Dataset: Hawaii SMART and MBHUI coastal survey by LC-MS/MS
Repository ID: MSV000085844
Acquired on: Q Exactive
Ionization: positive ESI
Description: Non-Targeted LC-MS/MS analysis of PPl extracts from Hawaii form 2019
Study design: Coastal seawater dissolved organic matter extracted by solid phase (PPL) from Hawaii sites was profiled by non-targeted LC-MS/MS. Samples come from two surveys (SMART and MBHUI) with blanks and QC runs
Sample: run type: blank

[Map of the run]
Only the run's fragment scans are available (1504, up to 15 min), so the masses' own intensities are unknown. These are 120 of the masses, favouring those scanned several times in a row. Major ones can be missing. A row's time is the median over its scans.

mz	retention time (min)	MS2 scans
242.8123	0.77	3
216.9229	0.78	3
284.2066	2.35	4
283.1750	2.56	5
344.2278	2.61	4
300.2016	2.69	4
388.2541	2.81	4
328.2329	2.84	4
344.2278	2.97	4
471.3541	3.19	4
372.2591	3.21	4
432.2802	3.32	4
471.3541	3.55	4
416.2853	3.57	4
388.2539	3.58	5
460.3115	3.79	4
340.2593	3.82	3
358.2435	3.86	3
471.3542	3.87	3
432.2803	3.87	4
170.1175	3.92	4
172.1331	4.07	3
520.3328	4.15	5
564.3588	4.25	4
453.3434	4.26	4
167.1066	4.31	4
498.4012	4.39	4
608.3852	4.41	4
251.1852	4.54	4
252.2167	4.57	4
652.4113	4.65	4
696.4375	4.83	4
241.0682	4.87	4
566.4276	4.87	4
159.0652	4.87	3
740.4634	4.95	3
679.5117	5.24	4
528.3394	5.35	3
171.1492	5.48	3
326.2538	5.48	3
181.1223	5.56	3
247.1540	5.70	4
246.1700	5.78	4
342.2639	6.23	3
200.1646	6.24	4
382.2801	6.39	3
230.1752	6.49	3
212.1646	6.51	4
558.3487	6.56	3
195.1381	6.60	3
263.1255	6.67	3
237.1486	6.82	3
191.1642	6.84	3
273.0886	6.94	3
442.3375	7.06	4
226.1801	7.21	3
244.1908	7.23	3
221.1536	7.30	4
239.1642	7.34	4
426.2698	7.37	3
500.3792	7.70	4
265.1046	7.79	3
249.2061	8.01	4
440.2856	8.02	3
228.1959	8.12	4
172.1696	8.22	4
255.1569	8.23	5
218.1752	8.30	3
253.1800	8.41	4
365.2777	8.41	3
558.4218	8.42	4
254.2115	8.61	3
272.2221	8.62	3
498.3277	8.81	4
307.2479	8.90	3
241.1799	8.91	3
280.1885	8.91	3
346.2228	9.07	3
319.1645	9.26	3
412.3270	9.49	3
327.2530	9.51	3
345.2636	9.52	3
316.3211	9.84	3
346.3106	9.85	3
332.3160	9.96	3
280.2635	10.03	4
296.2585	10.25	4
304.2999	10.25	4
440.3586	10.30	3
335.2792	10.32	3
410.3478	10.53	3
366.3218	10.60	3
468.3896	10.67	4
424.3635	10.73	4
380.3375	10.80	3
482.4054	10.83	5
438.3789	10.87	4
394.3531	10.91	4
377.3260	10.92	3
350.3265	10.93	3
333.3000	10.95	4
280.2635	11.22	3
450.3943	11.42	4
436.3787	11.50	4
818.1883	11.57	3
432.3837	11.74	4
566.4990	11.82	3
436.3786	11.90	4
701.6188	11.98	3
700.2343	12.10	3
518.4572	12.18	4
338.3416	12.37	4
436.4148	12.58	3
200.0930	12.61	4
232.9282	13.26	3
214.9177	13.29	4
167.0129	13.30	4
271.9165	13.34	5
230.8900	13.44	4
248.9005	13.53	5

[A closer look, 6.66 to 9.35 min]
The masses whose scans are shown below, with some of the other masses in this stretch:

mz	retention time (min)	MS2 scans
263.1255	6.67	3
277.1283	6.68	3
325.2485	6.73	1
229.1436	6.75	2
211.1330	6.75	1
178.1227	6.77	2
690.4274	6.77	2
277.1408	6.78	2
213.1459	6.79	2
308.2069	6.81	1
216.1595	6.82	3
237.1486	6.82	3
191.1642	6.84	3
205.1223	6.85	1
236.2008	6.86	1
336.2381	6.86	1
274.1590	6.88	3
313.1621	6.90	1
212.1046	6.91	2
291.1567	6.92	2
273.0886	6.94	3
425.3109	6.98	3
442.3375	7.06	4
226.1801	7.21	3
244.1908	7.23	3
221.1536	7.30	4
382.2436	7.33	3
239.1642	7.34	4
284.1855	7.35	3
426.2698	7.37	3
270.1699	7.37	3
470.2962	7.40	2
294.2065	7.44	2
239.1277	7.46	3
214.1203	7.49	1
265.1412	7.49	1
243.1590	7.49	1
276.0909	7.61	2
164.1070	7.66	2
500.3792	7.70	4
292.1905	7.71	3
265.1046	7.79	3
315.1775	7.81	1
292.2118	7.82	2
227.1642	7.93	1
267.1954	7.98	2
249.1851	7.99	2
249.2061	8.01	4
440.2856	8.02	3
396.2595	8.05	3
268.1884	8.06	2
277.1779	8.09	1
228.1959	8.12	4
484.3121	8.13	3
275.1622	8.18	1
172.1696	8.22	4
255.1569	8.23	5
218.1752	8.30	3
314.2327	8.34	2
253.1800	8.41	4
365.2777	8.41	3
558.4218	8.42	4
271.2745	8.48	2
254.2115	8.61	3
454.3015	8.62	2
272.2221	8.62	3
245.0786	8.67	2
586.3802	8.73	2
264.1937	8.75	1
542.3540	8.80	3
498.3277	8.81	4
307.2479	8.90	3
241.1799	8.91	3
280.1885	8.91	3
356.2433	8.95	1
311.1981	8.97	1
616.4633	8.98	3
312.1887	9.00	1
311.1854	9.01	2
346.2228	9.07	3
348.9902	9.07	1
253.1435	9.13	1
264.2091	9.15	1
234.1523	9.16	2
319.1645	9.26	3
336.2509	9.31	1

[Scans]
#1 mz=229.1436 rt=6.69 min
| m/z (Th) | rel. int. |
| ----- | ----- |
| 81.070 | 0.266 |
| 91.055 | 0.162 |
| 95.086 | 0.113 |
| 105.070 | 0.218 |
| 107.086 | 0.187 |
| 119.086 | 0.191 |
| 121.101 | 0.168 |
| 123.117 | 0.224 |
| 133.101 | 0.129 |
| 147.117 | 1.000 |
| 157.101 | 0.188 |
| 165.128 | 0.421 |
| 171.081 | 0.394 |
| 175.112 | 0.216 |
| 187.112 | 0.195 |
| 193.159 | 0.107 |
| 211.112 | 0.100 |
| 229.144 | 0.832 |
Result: Probably FA 12:2;O2, C12H20O4, as [M+H]+.
Annotated peaks: 81.070 C6H9+; 91.055 C7H7+; 95.086 C7H11+; 105.070 C8H9+; 107.086 C8H11+; 119.086 C9H11+; 121.101 C9H13+; 123.117 C9H15+; 133.101 C10H13+; 147.117 C11H15+; 157.101 C12H13+; 165.128 C11H17O+ loss of CH2O2 + H2O; 175.112 C12H15O+ loss of 3 H2O; 229.144 precursor

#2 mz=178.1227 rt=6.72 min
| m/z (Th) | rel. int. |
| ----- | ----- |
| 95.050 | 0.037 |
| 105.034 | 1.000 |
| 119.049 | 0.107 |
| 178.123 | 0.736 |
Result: The ion is C11H16NO+.
Annotated peaks: 105.034 C7H5O+ loss of C4H11N; 119.049 C8H7O+ loss of C3H9N; 178.123 precursor

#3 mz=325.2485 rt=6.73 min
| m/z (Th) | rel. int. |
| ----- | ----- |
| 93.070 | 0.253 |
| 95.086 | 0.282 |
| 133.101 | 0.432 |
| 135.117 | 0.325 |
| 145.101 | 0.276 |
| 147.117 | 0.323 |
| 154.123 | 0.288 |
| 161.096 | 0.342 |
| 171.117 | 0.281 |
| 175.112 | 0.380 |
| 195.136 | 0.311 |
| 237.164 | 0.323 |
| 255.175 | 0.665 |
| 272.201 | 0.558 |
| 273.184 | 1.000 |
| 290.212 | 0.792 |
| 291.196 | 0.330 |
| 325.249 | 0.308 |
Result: Likely formula C18H32N2O3 ([M+H]+, ion C18H33N2O3+). This scan alone may not settle the call.
Annotated peaks: 93.070 C7H9+; 95.086 C7H11+; 133.101 C10H13+; 135.117 C10H15+; 145.101 C11H13+; 147.117 C11H15+; 154.123 C9H16NO+; 161.096 C11H13O+; 171.117 C13H15+; 175.112 C12H15O+; 272.201 C18H26NO+ loss of 2 H2O + NH3; 290.212 C18H28NO2+ loss of H2O + NH3; 325.249 precursor

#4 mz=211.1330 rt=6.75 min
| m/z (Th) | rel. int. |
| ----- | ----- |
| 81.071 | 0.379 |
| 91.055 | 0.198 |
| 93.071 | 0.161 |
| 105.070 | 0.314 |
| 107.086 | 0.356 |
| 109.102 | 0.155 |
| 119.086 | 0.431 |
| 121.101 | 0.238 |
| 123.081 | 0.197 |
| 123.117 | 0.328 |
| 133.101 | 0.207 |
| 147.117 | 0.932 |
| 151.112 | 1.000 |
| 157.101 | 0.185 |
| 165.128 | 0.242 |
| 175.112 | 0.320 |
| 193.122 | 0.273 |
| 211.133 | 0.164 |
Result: Comes out with scan 1, and together they fit one molecule, C12H20O4, as [M+H]+ there and [M+H-H2O]+ here. The ion is then C12H19O3+.
Annotated peaks: 81.071 C6H9+; 91.055 C7H7+; 93.071 C7H9+; 105.070 C8H9+; 107.086 C8H11+; 109.102 C8H13+; 119.086 C9H11+ loss of C3H8O3; 121.101 C9H13+ loss of C3H6O3; 123.081 C8H11O+ loss of C4H8O2; 123.117 C9H15+ loss of C3H4O3; 133.101 C10H13+ loss of C2H6O3; 147.117 C11H15+ loss of CH2O2 + H2O; 151.112 C10H15O+ loss of C2H4O2; 157.101 C12H13+ loss of 3 H2O; 165.128 C11H17O+ loss of CH2O2; 175.112 C12H15O+ loss of 2 H2O; 193.122 C12H17O2+ loss of H2O; 211.133 precursor

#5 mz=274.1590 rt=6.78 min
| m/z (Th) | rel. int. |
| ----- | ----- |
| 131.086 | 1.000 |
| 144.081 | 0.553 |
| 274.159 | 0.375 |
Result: Likely formula C20H19N ([M+H]+, ion C20H20N+).
Annotated peaks: 131.086 C10H11+; 144.081 C10H10N+; 274.159 precursor

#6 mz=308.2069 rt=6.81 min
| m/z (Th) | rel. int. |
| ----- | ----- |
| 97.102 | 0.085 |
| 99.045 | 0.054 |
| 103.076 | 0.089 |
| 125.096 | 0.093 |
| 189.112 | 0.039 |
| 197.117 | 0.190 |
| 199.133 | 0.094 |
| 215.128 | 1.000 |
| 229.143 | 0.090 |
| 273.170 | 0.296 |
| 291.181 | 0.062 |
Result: Likely formula C14H26O6 ([M+NH4]+, ion C14H30NO6+). Class: Hydroxy acids and derivatives.
Annotated peaks: 97.102 C7H13+; 99.045 C5H7O2+; 103.076 C5H11O2+; 125.096 C8H13O+; 197.117 C11H17O3+; 199.133 C11H19O3+; 215.128 C11H19O4+; 229.143 C12H21O4+; 273.170 C14H25O5+ loss of H2O + NH3; 291.181 C14H27O6+ loss of NH3
Candidates for C14H26O6 [M+NH4]+, with the chance of each: COCCOCCOC(=O)CCCCCCCC(=O)O (in silico): 13%; other: 87%

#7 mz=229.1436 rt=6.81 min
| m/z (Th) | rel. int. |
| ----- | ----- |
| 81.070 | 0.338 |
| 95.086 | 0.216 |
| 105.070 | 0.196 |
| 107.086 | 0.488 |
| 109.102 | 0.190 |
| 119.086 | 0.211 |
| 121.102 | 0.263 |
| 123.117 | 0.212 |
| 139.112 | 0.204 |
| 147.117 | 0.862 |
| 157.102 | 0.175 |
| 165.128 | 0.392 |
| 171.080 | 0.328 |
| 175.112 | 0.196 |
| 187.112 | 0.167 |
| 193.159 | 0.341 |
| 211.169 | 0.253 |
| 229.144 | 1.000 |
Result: Likely formula C12H20O4 ([M+H]+, ion C12H21O4+).
Annotated peaks: 81.070 C6H9+; 95.086 C7H11+; 105.070 C8H9+; 107.086 C8H11+; 109.102 C8H13+; 119.086 C9H11+; 121.102 C9H13+; 123.117 C9H15+; 139.112 C9H15O+ loss of C3H6O3; 147.117 C11H15+; 157.102 C12H13+; 165.128 C11H17O+ loss of CH2O2 + H2O; 175.112 C12H15O+ loss of 3 H2O; 229.144 precursor

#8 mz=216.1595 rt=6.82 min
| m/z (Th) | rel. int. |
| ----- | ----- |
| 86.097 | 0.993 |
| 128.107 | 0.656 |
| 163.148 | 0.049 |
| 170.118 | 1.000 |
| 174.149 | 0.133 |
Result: [M+H]+, C11H21NO3, CCCCN(CCC(=O)OCC)C(C)=O, Ethyl 3-(N-butylacetamido)propionate [level 2]. Belongs to Carboxylic acids and derivatives.
Annotated peaks: 86.097 C5H12N+; 128.107 C7H14NO+ (*CN(CCCC)C(C)=O); 170.118 C9H16NO2+ loss of C2H6O; 174.149 C9H20NO2+ loss of C2H2O

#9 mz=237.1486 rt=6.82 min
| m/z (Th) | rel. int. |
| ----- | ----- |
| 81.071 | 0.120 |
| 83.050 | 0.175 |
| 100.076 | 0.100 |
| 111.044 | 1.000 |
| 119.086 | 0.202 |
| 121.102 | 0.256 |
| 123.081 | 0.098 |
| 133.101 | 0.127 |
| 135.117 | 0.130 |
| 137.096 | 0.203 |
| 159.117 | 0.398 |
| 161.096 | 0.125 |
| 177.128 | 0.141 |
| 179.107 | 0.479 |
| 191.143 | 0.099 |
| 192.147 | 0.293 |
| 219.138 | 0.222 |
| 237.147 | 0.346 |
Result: Likely formula C14H20O3 ([M+H]+, ion C14H21O3+).
Annotated peaks: 81.071 C6H9+; 83.050 C5H7O+; 111.044 C6H7O2+; 119.086 C9H11+; 121.102 C9H13+; 123.081 C8H11O+; 133.101 C10H13+; 135.117 C10H15+; 137.096 C9H13O+; 159.117 C12H15+ loss of C2H6O3; 161.096 C11H13O+ loss of C3H8O2; 177.128 C12H17O+ loss of C2H4O2; 179.107 C11H15O2+ loss of C3H6O; 191.143 C13H19O+ loss of CH2O2; 219.138 C14H19O2+ loss of H2O; 237.147 precursor

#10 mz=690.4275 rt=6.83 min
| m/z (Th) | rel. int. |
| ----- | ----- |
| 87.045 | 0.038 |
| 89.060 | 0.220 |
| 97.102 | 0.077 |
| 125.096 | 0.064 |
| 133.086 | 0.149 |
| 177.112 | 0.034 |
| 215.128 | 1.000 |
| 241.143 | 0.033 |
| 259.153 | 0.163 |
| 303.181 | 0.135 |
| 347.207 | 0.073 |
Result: Likely formula C31H60O15 ([M+NH4]+, ion C31H64NO15+).
Annotated peaks: 89.060 C4H9O2+; 97.102 C7H13+; 125.096 C8H13O+; 133.086 C6H13O3+; 215.128 C11H19O4+; 303.181 C15H27O6+; 347.207 C17H31O7+
Candidates for C31H60O15 [M+NH4]+, with the chance of each: O=C(O)CCCCCCCC(=O)OCCOCCOCCOCCOCCOCCOCCOCCOCCOCCOCCO (in silico): 20%; other: 80%

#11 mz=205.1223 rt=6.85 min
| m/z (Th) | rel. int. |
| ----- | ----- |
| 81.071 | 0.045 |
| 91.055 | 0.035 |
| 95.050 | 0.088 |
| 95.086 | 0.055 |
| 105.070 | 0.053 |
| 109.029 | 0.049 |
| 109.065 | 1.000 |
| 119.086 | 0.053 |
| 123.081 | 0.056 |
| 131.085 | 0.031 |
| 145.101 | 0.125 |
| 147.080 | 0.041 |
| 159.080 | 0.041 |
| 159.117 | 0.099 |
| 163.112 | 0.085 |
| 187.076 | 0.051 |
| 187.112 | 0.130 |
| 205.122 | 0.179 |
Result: The ion is C13H17O2+.
Annotated peaks: 81.071 C6H9+; 95.050 C6H7O+; 95.086 C7H11+; 105.070 C8H9+; 109.029 C6H5O2+ loss of C7H12; 109.065 C7H9O+ loss of C6H8O; 119.086 C9H11+ loss of C4H6O2; 123.081 C8H11O+ loss of C5H6O; 145.101 C11H13+ loss of C2H4O2; 147.080 C10H11O+ loss of C3H6O; 159.080 C11H11O+ loss of C2H6O; 159.117 C12H15+ loss of CH2O2; 163.112 C11H15O+ loss of C2H2O; 187.112 C13H15O+ loss of H2O; 205.122 precursor

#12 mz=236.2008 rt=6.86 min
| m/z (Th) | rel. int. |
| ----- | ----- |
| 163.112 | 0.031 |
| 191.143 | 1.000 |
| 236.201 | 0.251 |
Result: The ion is C15H26NO+.
Annotated peaks: 191.143 C13H19O+ loss of C2H7N; 236.201 precursor

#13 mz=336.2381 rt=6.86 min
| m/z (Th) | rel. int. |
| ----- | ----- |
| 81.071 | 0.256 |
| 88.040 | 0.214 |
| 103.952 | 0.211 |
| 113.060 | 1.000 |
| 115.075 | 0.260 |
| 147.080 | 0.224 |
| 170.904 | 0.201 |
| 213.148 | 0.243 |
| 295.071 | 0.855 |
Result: Ion formula probably C16H34NO6+. Another ion of the same compound would help confirm this.
Annotated peaks: 81.071 C6H9+; 88.040 C3H6NO2+; 113.060 C6H9O2+; 115.075 C6H11O2+; 147.080 C10H11O+

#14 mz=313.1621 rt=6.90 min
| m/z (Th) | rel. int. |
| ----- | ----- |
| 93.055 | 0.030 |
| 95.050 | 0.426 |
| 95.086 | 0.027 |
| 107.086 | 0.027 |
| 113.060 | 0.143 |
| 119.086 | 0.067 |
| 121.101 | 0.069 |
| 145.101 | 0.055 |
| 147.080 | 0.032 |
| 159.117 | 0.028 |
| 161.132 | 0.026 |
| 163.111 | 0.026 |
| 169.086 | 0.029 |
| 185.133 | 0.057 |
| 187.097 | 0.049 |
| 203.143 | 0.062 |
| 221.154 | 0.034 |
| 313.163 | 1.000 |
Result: Ion formula probably C14H26NaO6+. Another ion of the same compound would help confirm this.
Annotated peaks: 93.055 C3H9O3+; 95.050 C6H7O+; 95.086 C7H11+; 107.086 C8H11+; 113.060 C6H9O2+; 119.086 C9H11+; 121.101 C9H13+; 145.101 C11H13+; 147.080 C10H11O+; 159.117 C12H15+; 161.132 C12H17+; 163.111 C11H15O+; 169.086 C9H13O3+; 187.097 C9H15O4+; 221.154 C14H21O2+; 313.163 precursor

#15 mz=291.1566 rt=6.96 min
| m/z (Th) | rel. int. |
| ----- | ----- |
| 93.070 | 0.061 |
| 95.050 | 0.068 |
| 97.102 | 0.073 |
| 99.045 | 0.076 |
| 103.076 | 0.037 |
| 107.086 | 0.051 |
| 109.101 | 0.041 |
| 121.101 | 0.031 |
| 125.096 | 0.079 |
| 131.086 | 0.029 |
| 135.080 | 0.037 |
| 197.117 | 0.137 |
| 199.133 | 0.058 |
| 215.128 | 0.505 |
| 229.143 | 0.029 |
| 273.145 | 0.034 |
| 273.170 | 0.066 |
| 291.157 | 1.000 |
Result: The ion is C15H24NaO4+. Another ion of the same compound would help confirm this.
Annotated peaks: 93.070 C7H9+; 95.050 C6H7O+; 97.102 C7H13+; 99.045 C5H7O2+; 103.076 C5H11O2+; 107.086 C8H11+; 109.101 C8H13+; 121.101 C9H13+; 125.096 C8H13O+; 131.086 C10H11+; 135.080 C9H11O+; 199.133 C11H19O3+ loss of C4H5NaO; 215.128 C11H19O4+ loss of C4H5Na; 229.143 C12H21O4+ loss of C3H3Na; 291.157 precursor

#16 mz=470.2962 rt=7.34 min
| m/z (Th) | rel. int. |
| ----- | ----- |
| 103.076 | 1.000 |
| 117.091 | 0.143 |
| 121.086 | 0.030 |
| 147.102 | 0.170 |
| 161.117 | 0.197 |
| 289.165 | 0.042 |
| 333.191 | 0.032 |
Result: Likely formula C21H40O10 ([M+NH4]+, ion C21H44NO10+).
Annotated peaks: 103.076 C5H11O2+; 117.091 C6H13O2+; 147.102 C7H15O3+; 161.117 C8H17O3+

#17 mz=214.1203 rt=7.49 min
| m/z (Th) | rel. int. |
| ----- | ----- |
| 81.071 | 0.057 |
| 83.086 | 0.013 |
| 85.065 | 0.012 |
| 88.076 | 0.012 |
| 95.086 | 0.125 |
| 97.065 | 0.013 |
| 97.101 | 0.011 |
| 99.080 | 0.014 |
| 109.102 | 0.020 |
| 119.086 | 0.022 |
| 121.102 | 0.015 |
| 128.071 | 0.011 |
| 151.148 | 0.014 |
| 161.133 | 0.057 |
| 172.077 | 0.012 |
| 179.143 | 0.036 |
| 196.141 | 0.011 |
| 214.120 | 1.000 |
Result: [M+Na]+ of C12H17NO; best candidate, uncertain: DEET, CCN(CC)C(=O)c1cccc(C)c1. Class: Benzene and substituted derivatives. Another ion of the same compound would help confirm this.
Annotated peaks: 81.071 C6H9+; 83.086 C6H11+; 85.065 C5H9O+; 88.076 C4H10NO+; 95.086 C7H11+; 97.065 C6H9O+; 97.101 C7H13+; 99.080 C6H11O+; 109.102 C8H13+; 119.086 C9H11+ loss of C3H6NNaO; 121.102 C9H13+ loss of C3H4NNaO; 161.133 C12H17+ loss of NNaO; 214.120 precursor

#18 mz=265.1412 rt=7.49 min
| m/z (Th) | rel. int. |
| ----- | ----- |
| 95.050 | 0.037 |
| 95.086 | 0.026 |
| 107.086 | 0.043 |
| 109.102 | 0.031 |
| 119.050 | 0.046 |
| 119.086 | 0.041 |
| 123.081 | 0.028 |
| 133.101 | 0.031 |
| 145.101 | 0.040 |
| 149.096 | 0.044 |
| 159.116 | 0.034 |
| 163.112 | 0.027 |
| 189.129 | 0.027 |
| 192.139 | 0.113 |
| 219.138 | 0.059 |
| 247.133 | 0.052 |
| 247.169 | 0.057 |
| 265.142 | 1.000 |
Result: The ion is C13H22NaO4+. Class: Fatty Acyls. Another ion of the same compound would help confirm this.
Annotated peaks: 95.050 C6H7O+; 95.086 C7H11+; 107.086 C8H11+; 109.102 C8H13+; 119.050 C8H7O+; 119.086 C9H11+; 123.081 C8H11O+; 133.101 C10H13+; 145.101 C11H13+; 149.096 C10H13O+; 159.116 C12H15+; 163.112 C11H15O+; 189.129 C13H17O+; 265.142 precursor

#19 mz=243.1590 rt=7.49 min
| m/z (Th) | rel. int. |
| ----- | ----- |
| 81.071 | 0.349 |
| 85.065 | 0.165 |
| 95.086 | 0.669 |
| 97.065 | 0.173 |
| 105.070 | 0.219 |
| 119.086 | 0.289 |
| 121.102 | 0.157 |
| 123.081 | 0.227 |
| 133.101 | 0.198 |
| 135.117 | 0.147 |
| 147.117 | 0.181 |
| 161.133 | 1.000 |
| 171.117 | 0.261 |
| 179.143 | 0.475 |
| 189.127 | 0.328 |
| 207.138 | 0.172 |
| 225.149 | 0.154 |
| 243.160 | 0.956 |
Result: Tentatively the lipid FA 13:2;O2 (C13H22O4, [M+H]+).
Annotated peaks: 81.071 C6H9+; 85.065 C5H9O+; 95.086 C7H11+; 97.065 C6H9O+; 105.070 C8H9+; 119.086 C9H11+; 121.102 C9H13+; 123.081 C8H11O+; 133.101 C10H13+; 135.117 C10H15+; 147.117 C11H15+; 161.133 C12H17+; 171.117 C13H15+; 179.143 C12H19O+ loss of CH2O2 + H2O; 207.138 C13H19O2+ loss of 2 H2O; 225.149 C13H21O3+ loss of H2O; 243.160 precursor

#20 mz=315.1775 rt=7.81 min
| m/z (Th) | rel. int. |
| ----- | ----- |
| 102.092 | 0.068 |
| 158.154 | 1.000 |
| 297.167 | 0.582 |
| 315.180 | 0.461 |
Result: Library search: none. No confident formula. Neutral losses: H2O to 297.167. Small ions: 158.154 C9H20NO+, 102.092 C5H12NO+.

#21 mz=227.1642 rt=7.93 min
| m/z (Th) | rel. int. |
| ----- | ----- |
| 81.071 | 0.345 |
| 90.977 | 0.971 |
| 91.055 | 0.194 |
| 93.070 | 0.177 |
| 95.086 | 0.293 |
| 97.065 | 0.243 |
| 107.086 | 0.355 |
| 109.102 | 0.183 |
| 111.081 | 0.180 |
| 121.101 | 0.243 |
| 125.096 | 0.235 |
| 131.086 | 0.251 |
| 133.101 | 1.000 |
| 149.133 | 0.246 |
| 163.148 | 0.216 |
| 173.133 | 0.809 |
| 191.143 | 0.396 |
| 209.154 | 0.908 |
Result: Likely formula C13H22O3 ([M+H]+, ion C13H23O3+).
Annotated peaks: 81.071 C6H9+; 91.055 C7H7+; 93.070 C7H9+; 95.086 C7H11+; 97.065 C6H9O+; 107.086 C8H11+; 109.102 C8H13+; 111.081 C7H11O+; 121.101 C9H13+; 125.096 C8H13O+; 131.086 C10H11+; 133.101 C10H13+; 149.133 C11H17+ loss of C2H6O3; 163.148 C12H19+ loss of CH2O2 + H2O; 173.133 C13H17+ loss of 3 H2O; 191.143 C13H19O+ loss of 2 H2O; 209.154 C13H21O2+ loss of H2O
Candidates for C13H22O3 [M+H]+, with the chance of each: tridecane-2,7,12-trione, CC(=O)CCCCC(=O)CCCCC(C)=O: 21%; other: 79%

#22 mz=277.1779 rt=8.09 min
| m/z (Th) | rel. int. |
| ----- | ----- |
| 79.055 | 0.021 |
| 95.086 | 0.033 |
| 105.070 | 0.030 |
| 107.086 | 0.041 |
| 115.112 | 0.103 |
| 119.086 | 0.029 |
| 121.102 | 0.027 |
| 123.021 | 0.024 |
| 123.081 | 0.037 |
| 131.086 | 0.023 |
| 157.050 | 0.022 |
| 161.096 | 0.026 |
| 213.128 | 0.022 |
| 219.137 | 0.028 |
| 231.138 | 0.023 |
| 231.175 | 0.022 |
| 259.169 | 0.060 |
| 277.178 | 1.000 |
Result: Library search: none. No confident formula. Neutral losses: H2O to 259.169, C2H6O to 231.138. Small ions: 123.081 C8H11O+, 121.102 C9H13+, 115.112 C7H15O+, 107.086 C8H11+, 95.086 C7H11+, 79.055 C6H7+.

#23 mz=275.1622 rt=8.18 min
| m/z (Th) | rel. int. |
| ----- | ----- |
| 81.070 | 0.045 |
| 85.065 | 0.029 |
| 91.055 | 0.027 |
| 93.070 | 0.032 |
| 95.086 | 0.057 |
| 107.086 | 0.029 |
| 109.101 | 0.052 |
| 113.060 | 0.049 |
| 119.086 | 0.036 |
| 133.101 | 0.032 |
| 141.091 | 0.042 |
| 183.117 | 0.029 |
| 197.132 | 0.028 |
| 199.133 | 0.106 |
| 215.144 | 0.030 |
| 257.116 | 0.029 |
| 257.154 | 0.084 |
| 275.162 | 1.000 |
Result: Ion formula probably C15H24NaO3+. Another ion of the same compound would help confirm this.
Annotated peaks: 81.070 C6H9+; 85.065 C5H9O+; 91.055 C7H7+; 93.070 C7H9+; 95.086 C7H11+; 107.086 C8H11+; 109.101 C8H13+; 113.060 C6H9O2+; 119.086 C9H11+; 133.101 C10H13+; 141.091 C8H13O2+; 183.117 C14H15+; 197.132 C15H17+; 199.133 C11H19O3+ loss of C4H5Na; 215.144 C15H19O+; 275.162 precursor

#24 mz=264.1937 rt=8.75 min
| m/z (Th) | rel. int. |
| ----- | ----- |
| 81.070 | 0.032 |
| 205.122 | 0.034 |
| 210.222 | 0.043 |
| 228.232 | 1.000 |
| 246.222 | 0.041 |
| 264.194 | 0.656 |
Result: The ion is C14H27NNaO2+. Another ion of the same compound would help confirm this. Some main peaks are unassigned, so the spectrum may be mixed.

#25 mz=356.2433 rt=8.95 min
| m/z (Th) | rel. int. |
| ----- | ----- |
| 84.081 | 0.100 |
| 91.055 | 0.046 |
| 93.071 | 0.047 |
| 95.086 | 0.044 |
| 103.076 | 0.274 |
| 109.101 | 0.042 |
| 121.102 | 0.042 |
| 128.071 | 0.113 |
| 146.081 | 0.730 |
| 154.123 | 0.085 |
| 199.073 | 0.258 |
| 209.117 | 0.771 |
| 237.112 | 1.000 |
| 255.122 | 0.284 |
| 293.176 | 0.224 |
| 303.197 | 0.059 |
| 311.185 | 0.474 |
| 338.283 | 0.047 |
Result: Ion formula probably C19H34NO5+.
Annotated peaks: 91.055 C7H7+; 93.071 C7H9+; 95.086 C7H11+; 103.076 C5H11O2+; 109.101 C8H13+; 121.102 C9H13+; 154.123 C9H16NO+; 209.117 C12H17O3+; 293.176 C17H25O4+; 303.197 C19H27O3+ loss of 2 H2O + NH3

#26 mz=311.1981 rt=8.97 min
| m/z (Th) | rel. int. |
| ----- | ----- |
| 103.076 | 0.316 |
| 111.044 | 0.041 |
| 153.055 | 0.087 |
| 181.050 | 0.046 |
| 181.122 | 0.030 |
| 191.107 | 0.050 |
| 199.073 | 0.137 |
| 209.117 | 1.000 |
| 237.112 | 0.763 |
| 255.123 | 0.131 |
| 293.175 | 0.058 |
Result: Ion formula probably C14H32O5P+. This spectrum alone may not be enough to confirm it. Some main peaks are unassigned, so the spectrum may be mixed.

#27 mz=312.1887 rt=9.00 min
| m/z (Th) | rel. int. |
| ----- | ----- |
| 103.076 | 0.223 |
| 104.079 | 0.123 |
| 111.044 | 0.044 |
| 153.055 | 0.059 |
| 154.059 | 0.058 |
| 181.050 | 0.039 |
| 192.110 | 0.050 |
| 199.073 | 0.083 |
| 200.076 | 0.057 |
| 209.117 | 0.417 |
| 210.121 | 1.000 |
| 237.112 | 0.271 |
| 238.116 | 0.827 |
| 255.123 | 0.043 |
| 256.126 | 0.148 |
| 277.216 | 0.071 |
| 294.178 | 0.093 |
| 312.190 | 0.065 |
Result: Ion formula probably C17H27O5+. The selected precursor is its M+1 isotope peak.

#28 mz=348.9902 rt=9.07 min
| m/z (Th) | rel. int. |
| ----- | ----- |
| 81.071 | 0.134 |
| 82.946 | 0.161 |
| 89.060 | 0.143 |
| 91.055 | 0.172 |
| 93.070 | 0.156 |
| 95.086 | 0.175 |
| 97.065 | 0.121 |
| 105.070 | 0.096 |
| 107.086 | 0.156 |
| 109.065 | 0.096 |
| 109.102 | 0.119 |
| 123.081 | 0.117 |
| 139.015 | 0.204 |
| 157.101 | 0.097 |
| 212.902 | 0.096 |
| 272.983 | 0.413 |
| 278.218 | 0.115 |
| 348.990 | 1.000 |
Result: Ion formula probably C9H18Cl3NaO4P+. Another ion of the same compound would help confirm this.
Annotated peaks: 81.071 C6H9+; 91.055 C7H7+; 93.070 C7H9+; 95.086 C7H11+; 97.065 C6H9O+; 105.070 C8H9+; 107.086 C8H11+; 109.065 C7H9O+; 109.102 C8H13+; 123.081 C8H11O+; 348.990 precursor

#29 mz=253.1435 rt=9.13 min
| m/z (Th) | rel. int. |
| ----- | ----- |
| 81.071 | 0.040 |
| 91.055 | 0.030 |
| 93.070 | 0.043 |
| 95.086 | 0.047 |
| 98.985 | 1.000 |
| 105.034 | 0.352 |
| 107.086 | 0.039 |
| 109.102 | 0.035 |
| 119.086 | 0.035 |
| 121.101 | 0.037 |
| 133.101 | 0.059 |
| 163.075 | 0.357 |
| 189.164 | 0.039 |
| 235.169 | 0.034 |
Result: Likely formula C14H20O4 ([M+H]+, ion C14H21O4+). Some main peaks are unassigned, so the spectrum may be mixed.

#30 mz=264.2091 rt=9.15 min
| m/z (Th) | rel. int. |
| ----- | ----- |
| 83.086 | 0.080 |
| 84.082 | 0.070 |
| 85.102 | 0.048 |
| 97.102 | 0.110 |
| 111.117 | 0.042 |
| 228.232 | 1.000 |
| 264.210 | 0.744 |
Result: Ion formula probably C14H31ClNO+.
Annotated peaks: 83.086 C6H11+; 84.082 C5H10N+; 85.102 C6H13+; 97.102 C7H13+; 111.117 C8H15+; 228.232 C14H30NO+ loss of HCl; 264.210 precursor

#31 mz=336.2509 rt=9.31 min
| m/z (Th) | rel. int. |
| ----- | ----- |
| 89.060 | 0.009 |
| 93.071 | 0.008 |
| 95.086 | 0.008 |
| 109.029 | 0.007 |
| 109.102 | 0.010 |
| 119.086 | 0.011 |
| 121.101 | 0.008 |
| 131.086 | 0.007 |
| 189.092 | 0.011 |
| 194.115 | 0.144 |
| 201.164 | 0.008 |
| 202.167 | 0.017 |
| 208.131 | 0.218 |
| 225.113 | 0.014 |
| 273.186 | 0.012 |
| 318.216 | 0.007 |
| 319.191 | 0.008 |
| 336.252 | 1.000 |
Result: Ion formula probably C18H35NNaO3+. Another ion of the same compound would help confirm this.
Annotated peaks: 109.102 C8H13+; 119.086 C9H11+; 194.115 C9H17NNaO2+; 208.131 C10H19NNaO2+; 336.252 precursor

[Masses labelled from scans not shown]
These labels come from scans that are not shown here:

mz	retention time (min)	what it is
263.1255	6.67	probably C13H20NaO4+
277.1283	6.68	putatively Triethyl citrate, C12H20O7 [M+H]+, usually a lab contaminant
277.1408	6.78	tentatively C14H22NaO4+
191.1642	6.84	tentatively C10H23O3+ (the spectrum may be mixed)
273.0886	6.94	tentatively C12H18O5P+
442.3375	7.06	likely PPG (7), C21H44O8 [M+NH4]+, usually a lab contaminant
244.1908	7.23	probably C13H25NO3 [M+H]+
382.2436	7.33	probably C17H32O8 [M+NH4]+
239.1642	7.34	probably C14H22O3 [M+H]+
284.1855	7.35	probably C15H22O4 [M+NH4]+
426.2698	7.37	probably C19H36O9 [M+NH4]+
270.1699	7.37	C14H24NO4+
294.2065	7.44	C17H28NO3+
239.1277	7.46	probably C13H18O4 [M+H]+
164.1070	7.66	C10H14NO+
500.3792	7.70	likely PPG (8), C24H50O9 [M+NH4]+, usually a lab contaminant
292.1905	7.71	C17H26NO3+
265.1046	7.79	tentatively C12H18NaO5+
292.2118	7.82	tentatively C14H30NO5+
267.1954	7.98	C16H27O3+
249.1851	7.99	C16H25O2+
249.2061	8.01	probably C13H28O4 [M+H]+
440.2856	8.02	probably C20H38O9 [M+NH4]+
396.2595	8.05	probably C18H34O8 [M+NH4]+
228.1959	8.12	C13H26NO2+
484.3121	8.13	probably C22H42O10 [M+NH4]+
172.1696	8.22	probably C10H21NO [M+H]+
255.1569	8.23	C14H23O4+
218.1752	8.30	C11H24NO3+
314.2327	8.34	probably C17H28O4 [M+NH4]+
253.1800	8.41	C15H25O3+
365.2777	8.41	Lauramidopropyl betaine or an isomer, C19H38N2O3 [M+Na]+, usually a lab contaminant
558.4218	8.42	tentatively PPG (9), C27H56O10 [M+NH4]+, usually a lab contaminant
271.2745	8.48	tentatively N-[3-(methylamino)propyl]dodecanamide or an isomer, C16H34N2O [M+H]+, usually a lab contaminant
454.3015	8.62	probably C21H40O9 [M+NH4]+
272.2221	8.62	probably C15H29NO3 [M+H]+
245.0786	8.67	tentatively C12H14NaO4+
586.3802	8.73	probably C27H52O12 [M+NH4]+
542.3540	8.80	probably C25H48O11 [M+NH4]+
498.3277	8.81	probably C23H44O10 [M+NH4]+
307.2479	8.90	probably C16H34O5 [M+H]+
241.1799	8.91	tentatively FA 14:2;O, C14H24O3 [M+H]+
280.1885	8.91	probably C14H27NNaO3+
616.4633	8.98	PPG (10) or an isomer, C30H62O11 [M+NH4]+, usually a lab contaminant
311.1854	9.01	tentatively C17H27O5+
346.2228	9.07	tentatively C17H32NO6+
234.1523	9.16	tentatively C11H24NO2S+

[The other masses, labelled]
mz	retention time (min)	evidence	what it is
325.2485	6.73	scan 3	probably C18H32N2O3 [M+H]+
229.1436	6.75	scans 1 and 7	likely FA 12:2;O2, C12H20O4 [M+H]+
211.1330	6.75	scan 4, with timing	probably [M+H-H2O]+ of the molecule that gives 229.1436 (likely FA 12:2;O2)
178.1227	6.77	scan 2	C11H16NO+
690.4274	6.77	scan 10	probably C31H60O15 [M+NH4]+, in a PEG-type series, so probably a contaminant
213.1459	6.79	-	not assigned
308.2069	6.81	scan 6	probably C14H26O6 [M+NH4]+
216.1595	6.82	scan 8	putatively Ethyl 3-(N-butylacetamido)propionate, C11H21NO3 [M+H]+
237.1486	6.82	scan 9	probably C14H20O3 [M+H]+
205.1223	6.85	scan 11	C13H17O2+
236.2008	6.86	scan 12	C15H26NO+
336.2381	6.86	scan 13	tentatively C16H34NO6+
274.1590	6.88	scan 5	probably C20H19N [M+H]+
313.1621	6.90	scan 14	tentatively C14H26NaO6+
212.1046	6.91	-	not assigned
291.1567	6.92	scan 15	probably C15H24NaO4+
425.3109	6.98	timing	probably [M+H]+ of the molecule that gives 442.3375 (likely PPG (7)), usually a lab contaminant
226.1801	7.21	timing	probably [M+H-H2O]+ of the molecule that gives 244.1908 (C13H25NO3)
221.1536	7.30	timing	probably [M+H-H2O]+ of the molecule that gives 239.1642 (C14H22O3)
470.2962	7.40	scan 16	probably C21H40O10 [M+NH4]+
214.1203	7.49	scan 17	tentatively DEET, C12H17NO [M+Na]+
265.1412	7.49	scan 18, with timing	probably [M+Na]+ of the molecule that gives 243.1590 (tentatively FA 13:2;O2)
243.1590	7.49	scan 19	tentatively FA 13:2;O2, C13H22O4 [M+H]+
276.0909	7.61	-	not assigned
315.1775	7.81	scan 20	not assigned
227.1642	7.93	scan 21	probably C13H22O3 [M+H]+
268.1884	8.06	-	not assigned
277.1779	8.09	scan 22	not assigned
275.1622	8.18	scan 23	tentatively C15H24NaO3+
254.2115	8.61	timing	probably [M+H-H2O]+ of the molecule that gives 272.2221 (C15H29NO3)
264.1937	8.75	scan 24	probably C14H27NNaO2+ (the spectrum may be mixed)
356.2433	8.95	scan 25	tentatively C19H34NO5+
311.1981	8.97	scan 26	tentatively C14H32O5P+ (the spectrum may be mixed)
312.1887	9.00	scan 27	perhaps an isotope peak of C17H27O5+
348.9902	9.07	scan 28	tentatively C9H18Cl3NaO4P+
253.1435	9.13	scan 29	probably C14H20O4 [M+H]+ (the spectrum may be mixed)
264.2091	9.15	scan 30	tentatively C14H31ClNO+
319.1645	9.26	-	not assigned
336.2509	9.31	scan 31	tentatively C18H35NNaO3+

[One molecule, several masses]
- At 6.75 min, 2 masses probably come from one molecule, likely FA 12:2;O2 (C12H20O4): 229.1436 [M+H]+ and 211.1330 [M+H-H2O]+.
- At 7.06 min, 2 masses probably come from one molecule, likely PPG (7) (C21H44O8), usually a lab contaminant: 442.3375 [M+NH4]+ and 425.3109 [M+H]+.
- At 7.23 min, 2 masses probably come from one molecule, C13H25NO3: 244.1908 [M+H]+ and 226.1801 [M+H-H2O]+.
- At 7.34 min, 2 masses probably come from one molecule, C14H22O3: 239.1642 [M+H]+ and 221.1536 [M+H-H2O]+.
- At 7.49 min, 2 masses probably come from one molecule, tentatively FA 13:2;O2 (C13H22O4): 243.1590 [M+H]+ and 265.1412 [M+Na]+.
- At 8.62 min, 2 masses probably come from one molecule, C15H29NO3: 272.2221 [M+H]+ and 254.2115 [M+H-H2O]+.